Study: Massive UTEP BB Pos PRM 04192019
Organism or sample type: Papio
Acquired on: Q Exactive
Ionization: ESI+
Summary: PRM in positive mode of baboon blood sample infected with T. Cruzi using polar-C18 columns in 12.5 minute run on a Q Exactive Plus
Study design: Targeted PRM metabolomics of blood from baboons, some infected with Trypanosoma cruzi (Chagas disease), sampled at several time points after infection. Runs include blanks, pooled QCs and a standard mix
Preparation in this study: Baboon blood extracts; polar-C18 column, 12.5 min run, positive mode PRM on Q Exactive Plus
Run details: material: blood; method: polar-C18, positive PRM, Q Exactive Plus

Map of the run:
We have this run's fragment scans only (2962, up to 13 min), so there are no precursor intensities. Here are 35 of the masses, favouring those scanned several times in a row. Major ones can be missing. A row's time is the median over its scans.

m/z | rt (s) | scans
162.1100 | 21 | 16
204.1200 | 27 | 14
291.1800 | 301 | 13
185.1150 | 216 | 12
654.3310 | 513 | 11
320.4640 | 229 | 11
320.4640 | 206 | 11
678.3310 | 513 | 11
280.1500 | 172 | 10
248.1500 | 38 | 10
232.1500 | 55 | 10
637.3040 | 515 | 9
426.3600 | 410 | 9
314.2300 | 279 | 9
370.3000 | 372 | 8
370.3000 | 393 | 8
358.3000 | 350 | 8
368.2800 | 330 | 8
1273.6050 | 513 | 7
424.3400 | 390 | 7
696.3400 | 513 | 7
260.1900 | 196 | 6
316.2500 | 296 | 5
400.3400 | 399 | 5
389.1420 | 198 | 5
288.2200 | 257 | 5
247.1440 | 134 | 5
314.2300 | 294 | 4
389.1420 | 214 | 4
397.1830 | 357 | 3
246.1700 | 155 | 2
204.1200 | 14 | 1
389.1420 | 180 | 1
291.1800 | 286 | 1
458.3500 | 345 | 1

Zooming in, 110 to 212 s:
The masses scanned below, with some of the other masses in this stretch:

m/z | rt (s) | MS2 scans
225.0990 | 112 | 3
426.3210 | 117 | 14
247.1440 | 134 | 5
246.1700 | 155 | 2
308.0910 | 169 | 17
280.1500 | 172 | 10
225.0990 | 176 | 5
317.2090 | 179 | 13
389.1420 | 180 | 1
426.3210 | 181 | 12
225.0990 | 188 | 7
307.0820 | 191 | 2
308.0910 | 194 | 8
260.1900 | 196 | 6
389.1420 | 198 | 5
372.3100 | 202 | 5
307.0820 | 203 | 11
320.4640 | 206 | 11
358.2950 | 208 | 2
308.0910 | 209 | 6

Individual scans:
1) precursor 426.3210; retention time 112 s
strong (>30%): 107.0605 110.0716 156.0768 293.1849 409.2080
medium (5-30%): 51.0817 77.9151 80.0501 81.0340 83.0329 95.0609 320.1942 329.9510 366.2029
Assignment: [M+NH4]+ of C24H40O5; best candidate, uncertain: cholic acid, CC(CCC(=O)O)C1CCC2C3C(O)CC4CC(O)CCC4(C)C3CC(O)C12C.

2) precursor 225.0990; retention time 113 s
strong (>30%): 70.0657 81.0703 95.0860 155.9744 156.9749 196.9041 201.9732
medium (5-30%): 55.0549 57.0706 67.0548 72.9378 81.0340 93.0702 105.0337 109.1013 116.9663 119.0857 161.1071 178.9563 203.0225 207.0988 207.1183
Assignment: Low-mass fragments fit 119.0857 C9H11+, 109.1013 C8H13+, 95.0860 C7H11+, 93.0702 C7H9+, 81.0703 C6H9+, 70.0657 C4H8N+, 67.0548 C5H7+, 57.0706 C4H9+, 55.0549 C4H7+. No confident formula. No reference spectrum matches.

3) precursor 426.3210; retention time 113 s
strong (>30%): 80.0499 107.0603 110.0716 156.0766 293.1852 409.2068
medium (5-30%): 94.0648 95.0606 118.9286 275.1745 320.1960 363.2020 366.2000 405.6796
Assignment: Ion formula probably C24H44NO5+.

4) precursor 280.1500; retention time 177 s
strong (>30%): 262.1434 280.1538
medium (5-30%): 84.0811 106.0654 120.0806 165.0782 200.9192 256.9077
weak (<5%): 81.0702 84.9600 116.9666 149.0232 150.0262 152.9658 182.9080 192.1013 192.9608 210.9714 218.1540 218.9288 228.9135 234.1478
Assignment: Likely inorganic or metal-containing ion. This scan alone may not settle the call.

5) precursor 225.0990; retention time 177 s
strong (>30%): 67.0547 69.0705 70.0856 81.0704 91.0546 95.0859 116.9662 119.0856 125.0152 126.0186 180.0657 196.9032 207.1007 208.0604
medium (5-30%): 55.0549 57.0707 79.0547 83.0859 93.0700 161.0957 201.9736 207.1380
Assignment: Low-mass fragments fit 119.0856 C9H11+, 95.0859 C7H11+, 93.0700 C7H9+, 91.0546 C7H7+, 83.0859 C6H11+, 81.0704 C6H9+, 79.0547 C6H7+, 69.0705 C5H9+, 67.0547 C5H7+, 57.0707 C4H9+, 55.0549 C4H7+. Candidate ion formulas, none certain: C9H13N4O3+, score 0.09. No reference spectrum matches.

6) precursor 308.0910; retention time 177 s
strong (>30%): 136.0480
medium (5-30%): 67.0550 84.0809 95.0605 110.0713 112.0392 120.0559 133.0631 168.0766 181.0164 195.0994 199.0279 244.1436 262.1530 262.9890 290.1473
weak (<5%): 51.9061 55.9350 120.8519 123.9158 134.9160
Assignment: Low-mass fragments fit 95.0605 C5H7N2+, 84.0809 C5H10N+, 67.0550 C5H7+. No confident formula. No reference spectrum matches.

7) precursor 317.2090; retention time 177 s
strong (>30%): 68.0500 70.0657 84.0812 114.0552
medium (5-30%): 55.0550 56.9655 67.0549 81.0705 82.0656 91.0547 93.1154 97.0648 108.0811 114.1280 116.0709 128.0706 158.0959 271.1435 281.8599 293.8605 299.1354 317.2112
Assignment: Ion C15H29N2O5+, likely [M+H]+ of C15H28N2O5; structure open. Class: Carboxylic acids and derivatives. This scan alone may not settle the call.
Peak formulas, by exact mass: 317.2112 C15H29N2O5+ precursor; 158.0959 C11H12N+; 128.0706 C6H10NO2+; 116.0709 C5H10NO2+; 114.1280 C7H16N+; 114.0552 C5H8NO2+; 108.0811 C7H10N+; 97.0648 C6H9O+; 91.0547 C7H7+; 84.0812 C5H10N+; 82.0656 C5H8N+; 81.0705 C6H9+; 70.0657 C4H8N+; 68.0500 C4H6N+; 67.0549 C5H7+; 55.0550 C4H7+
Chance of each structure for C15H28N2O5 [M+H]+: 9-[[(5S)-5-amino-5-carboxypentyl]amino]-9-oxononanoic acid, NC(CCCCNC(=O)CCCCCCCC(=O)O)C(=O)O, p=0.28; 9-[[(1S)-5-amino-1-carboxypentyl]amino]-9-oxononanoic acid, NCCCCC(NC(=O)CCCCCCCC(=O)O)C(=O)O (in silico), p=0.10; not listed, p=0.62

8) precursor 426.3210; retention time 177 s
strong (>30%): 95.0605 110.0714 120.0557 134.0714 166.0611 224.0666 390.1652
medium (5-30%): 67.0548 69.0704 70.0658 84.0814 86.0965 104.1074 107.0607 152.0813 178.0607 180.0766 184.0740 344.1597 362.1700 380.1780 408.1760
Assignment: Low-mass fragments fit 104.1074 C5H14NO+, 95.0605 C5H7N2+, 86.0965 C5H12N+, 84.0814 C5H10N+, 70.0658 C4H8N+, 69.0704 C5H9+, 67.0548 C5H7+. No confident formula. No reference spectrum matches.

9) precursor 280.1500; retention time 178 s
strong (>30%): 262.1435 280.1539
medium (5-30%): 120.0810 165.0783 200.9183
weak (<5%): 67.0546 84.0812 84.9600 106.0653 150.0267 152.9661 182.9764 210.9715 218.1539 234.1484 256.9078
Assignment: Likely inorganic or metal-containing ion. This scan alone may not settle the call.

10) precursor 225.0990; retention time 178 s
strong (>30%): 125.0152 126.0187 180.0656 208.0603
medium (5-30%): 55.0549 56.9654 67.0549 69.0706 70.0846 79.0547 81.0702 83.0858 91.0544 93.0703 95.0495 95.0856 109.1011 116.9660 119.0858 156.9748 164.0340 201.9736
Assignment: Low-mass fragments fit 126.0187 C5H4NO3+, 119.0858 C9H11+, 95.0856 C7H11+, 93.0703 C7H9+, 91.0544 C7H7+, 83.0858 C6H11+, 81.0702 C6H9+, 79.0547 C6H7+, 69.0706 C5H9+, 67.0549 C5H7+, 55.0549 C4H7+. No confident formula. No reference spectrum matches.

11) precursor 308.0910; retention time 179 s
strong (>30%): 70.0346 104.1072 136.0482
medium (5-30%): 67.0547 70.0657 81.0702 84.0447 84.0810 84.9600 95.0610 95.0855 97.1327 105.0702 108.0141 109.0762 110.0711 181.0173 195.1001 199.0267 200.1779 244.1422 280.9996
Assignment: Ion formula probably C10H18N3O6S+.
Peak formulas, by exact mass: 199.0267 C5H11O6S+; 181.0173 C5H9O5S+; 110.0711 C5H8N3+; 109.0762 C6H9N2+; 105.0702 C8H9+; 104.1072 C5H14NO+; 95.0855 C7H11+; 95.0610 C5H7N2+; 84.0810 C5H10N+; 84.0447 C4H6NO+; 81.0702 C6H9+; 70.0657 C4H8N+; 67.0547 C5H7+

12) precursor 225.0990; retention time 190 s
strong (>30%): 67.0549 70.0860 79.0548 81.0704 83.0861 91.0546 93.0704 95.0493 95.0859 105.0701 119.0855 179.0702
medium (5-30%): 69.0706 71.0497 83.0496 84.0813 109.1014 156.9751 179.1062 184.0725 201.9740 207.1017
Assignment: Likely calcium adduct ion: CaC5H19N3O4+.

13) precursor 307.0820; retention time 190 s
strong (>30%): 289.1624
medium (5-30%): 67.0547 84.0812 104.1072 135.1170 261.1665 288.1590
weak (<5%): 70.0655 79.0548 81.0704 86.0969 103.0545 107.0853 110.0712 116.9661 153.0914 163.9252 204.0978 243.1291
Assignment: Low-mass fragments fit 135.1170 C10H15+, 104.1072 C5H14NO+, 84.0812 C5H10N+, 67.0547 C5H7+. No confident formula. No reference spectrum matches.

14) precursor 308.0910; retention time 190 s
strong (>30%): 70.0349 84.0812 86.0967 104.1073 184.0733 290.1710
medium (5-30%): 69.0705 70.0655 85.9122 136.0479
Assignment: Low-mass fragments fit 104.1073 C5H14NO+, 86.0967 C5H12N+, 84.0812 C5H10N+, 70.0655 C4H8N+, 69.0705 C5H9+. No confident formula. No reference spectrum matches.

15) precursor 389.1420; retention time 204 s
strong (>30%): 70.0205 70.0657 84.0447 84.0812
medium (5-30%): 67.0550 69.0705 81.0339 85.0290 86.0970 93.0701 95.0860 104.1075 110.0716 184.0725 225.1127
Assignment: Low-mass fragments fit 104.1075 C5H14NO+, 95.0860 C7H11+, 93.0701 C7H9+, 86.0970 C5H12N+, 85.0290 C4H5O2+, 84.0812 C5H10N+, 84.0447 C4H6NO+, 70.0657 C4H8N+, 69.0705 C5H9+, 67.0550 C5H7+. No confident formula. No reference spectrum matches.

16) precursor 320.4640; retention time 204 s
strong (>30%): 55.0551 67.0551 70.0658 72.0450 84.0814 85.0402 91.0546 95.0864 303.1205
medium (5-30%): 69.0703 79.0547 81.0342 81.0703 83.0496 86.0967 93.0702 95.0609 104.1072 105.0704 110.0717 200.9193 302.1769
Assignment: Low-mass fragments fit 105.0704 C8H9+, 104.1072 C5H14NO+, 95.0864 C7H11+, 95.0609 C5H7N2+, 93.0702 C7H9+, 91.0546 C7H7+, 86.0967 C5H12N+, 85.0402 C3H5N2O+, 84.0814 C5H10N+, 81.0703 C6H9+, 79.0547 C6H7+, 72.0450 C3H6NO+, 70.0658 C4H8N+, 69.0703 C5H9+, 67.0551 C5H7+, 55.0551 C4H7+. No confident formula. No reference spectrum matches.

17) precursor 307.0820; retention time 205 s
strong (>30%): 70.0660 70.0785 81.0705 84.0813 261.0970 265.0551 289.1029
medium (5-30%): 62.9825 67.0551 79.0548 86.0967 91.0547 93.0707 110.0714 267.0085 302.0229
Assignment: Ion formula probably C16H11N4O3+. This spectrum alone may not be enough to confirm it.

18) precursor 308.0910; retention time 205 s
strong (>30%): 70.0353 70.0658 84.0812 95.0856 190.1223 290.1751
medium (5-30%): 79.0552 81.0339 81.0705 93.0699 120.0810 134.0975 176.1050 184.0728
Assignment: Ion formula probably C17H11N5Na+. This scan alone may not settle the call.

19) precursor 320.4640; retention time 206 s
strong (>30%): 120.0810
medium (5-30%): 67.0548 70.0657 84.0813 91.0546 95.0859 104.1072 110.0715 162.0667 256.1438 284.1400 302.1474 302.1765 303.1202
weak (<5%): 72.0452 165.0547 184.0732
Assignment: Low-mass fragments fit 120.0810 C8H10N+, 104.1072 C5H14NO+, 95.0859 C7H11+, 91.0546 C7H7+, 84.0813 C5H10N+, 70.0657 C4H8N+, 67.0548 C5H7+. No confident formula. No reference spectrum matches.

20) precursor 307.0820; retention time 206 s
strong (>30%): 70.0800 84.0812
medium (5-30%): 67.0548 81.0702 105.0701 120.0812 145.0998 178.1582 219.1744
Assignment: Low-mass fragments fit 120.0812 C8H10N+, 105.0701 C8H9+, 84.0812 C5H10N+, 81.0702 C6H9+, 67.0548 C5H7+. No confident formula. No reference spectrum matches.

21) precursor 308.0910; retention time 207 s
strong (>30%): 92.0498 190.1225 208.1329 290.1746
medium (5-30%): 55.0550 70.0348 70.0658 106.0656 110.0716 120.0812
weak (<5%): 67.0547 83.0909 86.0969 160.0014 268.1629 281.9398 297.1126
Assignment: Ion formula probably C17H11N5Na+. This scan alone may not settle the call.

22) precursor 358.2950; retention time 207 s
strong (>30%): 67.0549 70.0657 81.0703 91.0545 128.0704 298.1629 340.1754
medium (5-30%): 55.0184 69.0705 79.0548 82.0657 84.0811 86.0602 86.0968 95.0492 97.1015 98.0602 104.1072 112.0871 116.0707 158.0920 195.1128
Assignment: Ion formula probably C20H40NO4+. This scan alone may not settle the call.
Peak formulas, by exact mass: 128.0704 C6H10NO2+; 116.0707 C5H10NO2+; 104.1072 C5H14NO+; 98.0602 C5H8NO+; 97.1015 C7H13+; 95.0492 C6H7O+; 91.0545 C7H7+; 86.0968 C5H12N+; 86.0602 C4H8NO+; 84.0811 C5H10N+; 82.0657 C5H8N+; 81.0703 C6H9+; 79.0548 C6H7+; 70.0657 C4H8N+; 69.0705 C5H9+; 67.0549 C5H7+; 55.0184 C3H3O+

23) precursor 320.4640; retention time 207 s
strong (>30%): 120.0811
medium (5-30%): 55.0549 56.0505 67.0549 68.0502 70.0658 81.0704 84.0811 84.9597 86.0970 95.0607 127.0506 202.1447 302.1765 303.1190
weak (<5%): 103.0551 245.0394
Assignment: Low-mass fragments fit 120.0811 C8H10N+, 95.0607 C5H7N2+, 86.0970 C5H12N+, 84.0811 C5H10N+, 81.0704 C6H9+, 70.0658 C4H8N+, 68.0502 C4H6N+, 67.0549 C5H7+, 56.0505 C3H6N+, 55.0549 C4H7+. No confident formula. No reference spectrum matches.

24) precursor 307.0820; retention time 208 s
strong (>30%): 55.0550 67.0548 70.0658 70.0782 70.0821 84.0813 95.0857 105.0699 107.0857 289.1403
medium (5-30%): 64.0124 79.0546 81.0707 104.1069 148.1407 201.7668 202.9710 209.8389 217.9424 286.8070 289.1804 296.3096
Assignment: Low-mass fragments fit 107.0857 C8H11+, 105.0699 C8H9+, 104.1069 C5H14NO+, 95.0857 C7H11+, 84.0813 C5H10N+, 81.0707 C6H9+, 79.0546 C6H7+, 70.0658 C4H8N+, 67.0548 C5H7+, 55.0550 C4H7+. No confident formula. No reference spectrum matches.

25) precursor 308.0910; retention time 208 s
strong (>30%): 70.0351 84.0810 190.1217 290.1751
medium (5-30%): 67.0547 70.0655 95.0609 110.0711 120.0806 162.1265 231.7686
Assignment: Ion formula probably C17H11N5Na+. This scan alone may not settle the call.

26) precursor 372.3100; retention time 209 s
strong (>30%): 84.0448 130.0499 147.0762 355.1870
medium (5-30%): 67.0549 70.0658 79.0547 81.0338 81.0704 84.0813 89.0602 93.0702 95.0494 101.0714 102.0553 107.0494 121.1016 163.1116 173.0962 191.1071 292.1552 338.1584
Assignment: Ion formula probably C21H42NO4+. This spectrum alone may not be enough to confirm it.
Peak formulas, by exact mass: 191.1071 C12H15O2+; 173.0962 C12H13O+; 163.1116 C11H15O+; 130.0499 C5H8NO3+; 121.1016 C9H13+; 107.0494 C7H7O+; 102.0553 C4H8NO2+; 95.0494 C6H7O+; 93.0702 C7H9+; 84.0813 C5H10N+; 84.0448 C4H6NO+; 81.0704 C6H9+; 81.0338 C5H5O+; 79.0547 C6H7+; 70.0658 C4H8N+; 67.0549 C5H7+

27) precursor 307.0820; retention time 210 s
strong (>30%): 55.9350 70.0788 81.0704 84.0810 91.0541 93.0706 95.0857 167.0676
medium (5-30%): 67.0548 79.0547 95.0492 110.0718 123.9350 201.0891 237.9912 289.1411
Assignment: Ion formula probably C16H11N4O3+. This spectrum alone may not be enough to confirm it.

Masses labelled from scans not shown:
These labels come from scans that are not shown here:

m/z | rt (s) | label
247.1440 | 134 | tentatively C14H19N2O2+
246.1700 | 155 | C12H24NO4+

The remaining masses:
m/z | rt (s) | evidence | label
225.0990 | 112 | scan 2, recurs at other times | unassigned (perhaps background, or a peak's tail)
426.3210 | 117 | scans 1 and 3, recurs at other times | tentatively cholic acid, C24H40O5 [M+NH4]+ (perhaps background, or a peak's tail)
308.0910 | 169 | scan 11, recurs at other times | tentatively C10H18N3O6S+ (perhaps background, or a peak's tail)
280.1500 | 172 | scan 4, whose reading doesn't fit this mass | unassigned
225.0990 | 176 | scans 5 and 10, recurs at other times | unassigned (perhaps background, or a peak's tail)
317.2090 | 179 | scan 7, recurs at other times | probably C15H28N2O5 [M+H]+ (perhaps background, or a peak's tail)
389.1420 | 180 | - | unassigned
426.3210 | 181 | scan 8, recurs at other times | unassigned (perhaps background, or a peak's tail)
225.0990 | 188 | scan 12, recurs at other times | probably a calcium adduct ion (perhaps background, or a peak's tail)
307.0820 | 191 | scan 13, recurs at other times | unassigned (perhaps background, or a peak's tail)
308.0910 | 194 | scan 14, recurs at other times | unassigned (perhaps background, or a peak's tail)
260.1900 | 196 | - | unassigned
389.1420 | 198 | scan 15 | unassigned
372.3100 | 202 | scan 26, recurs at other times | tentatively C21H42NO4+ (perhaps background, or a peak's tail)
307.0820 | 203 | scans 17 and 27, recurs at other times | tentatively C16H11N4O3+ (perhaps background, or a peak's tail)
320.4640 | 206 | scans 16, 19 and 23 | unassigned
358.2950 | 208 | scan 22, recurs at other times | tentatively C20H40NO4+ (perhaps background, or a peak's tail)
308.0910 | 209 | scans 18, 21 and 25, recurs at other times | tentatively C17H11N5Na+ (perhaps background, or a peak's tail)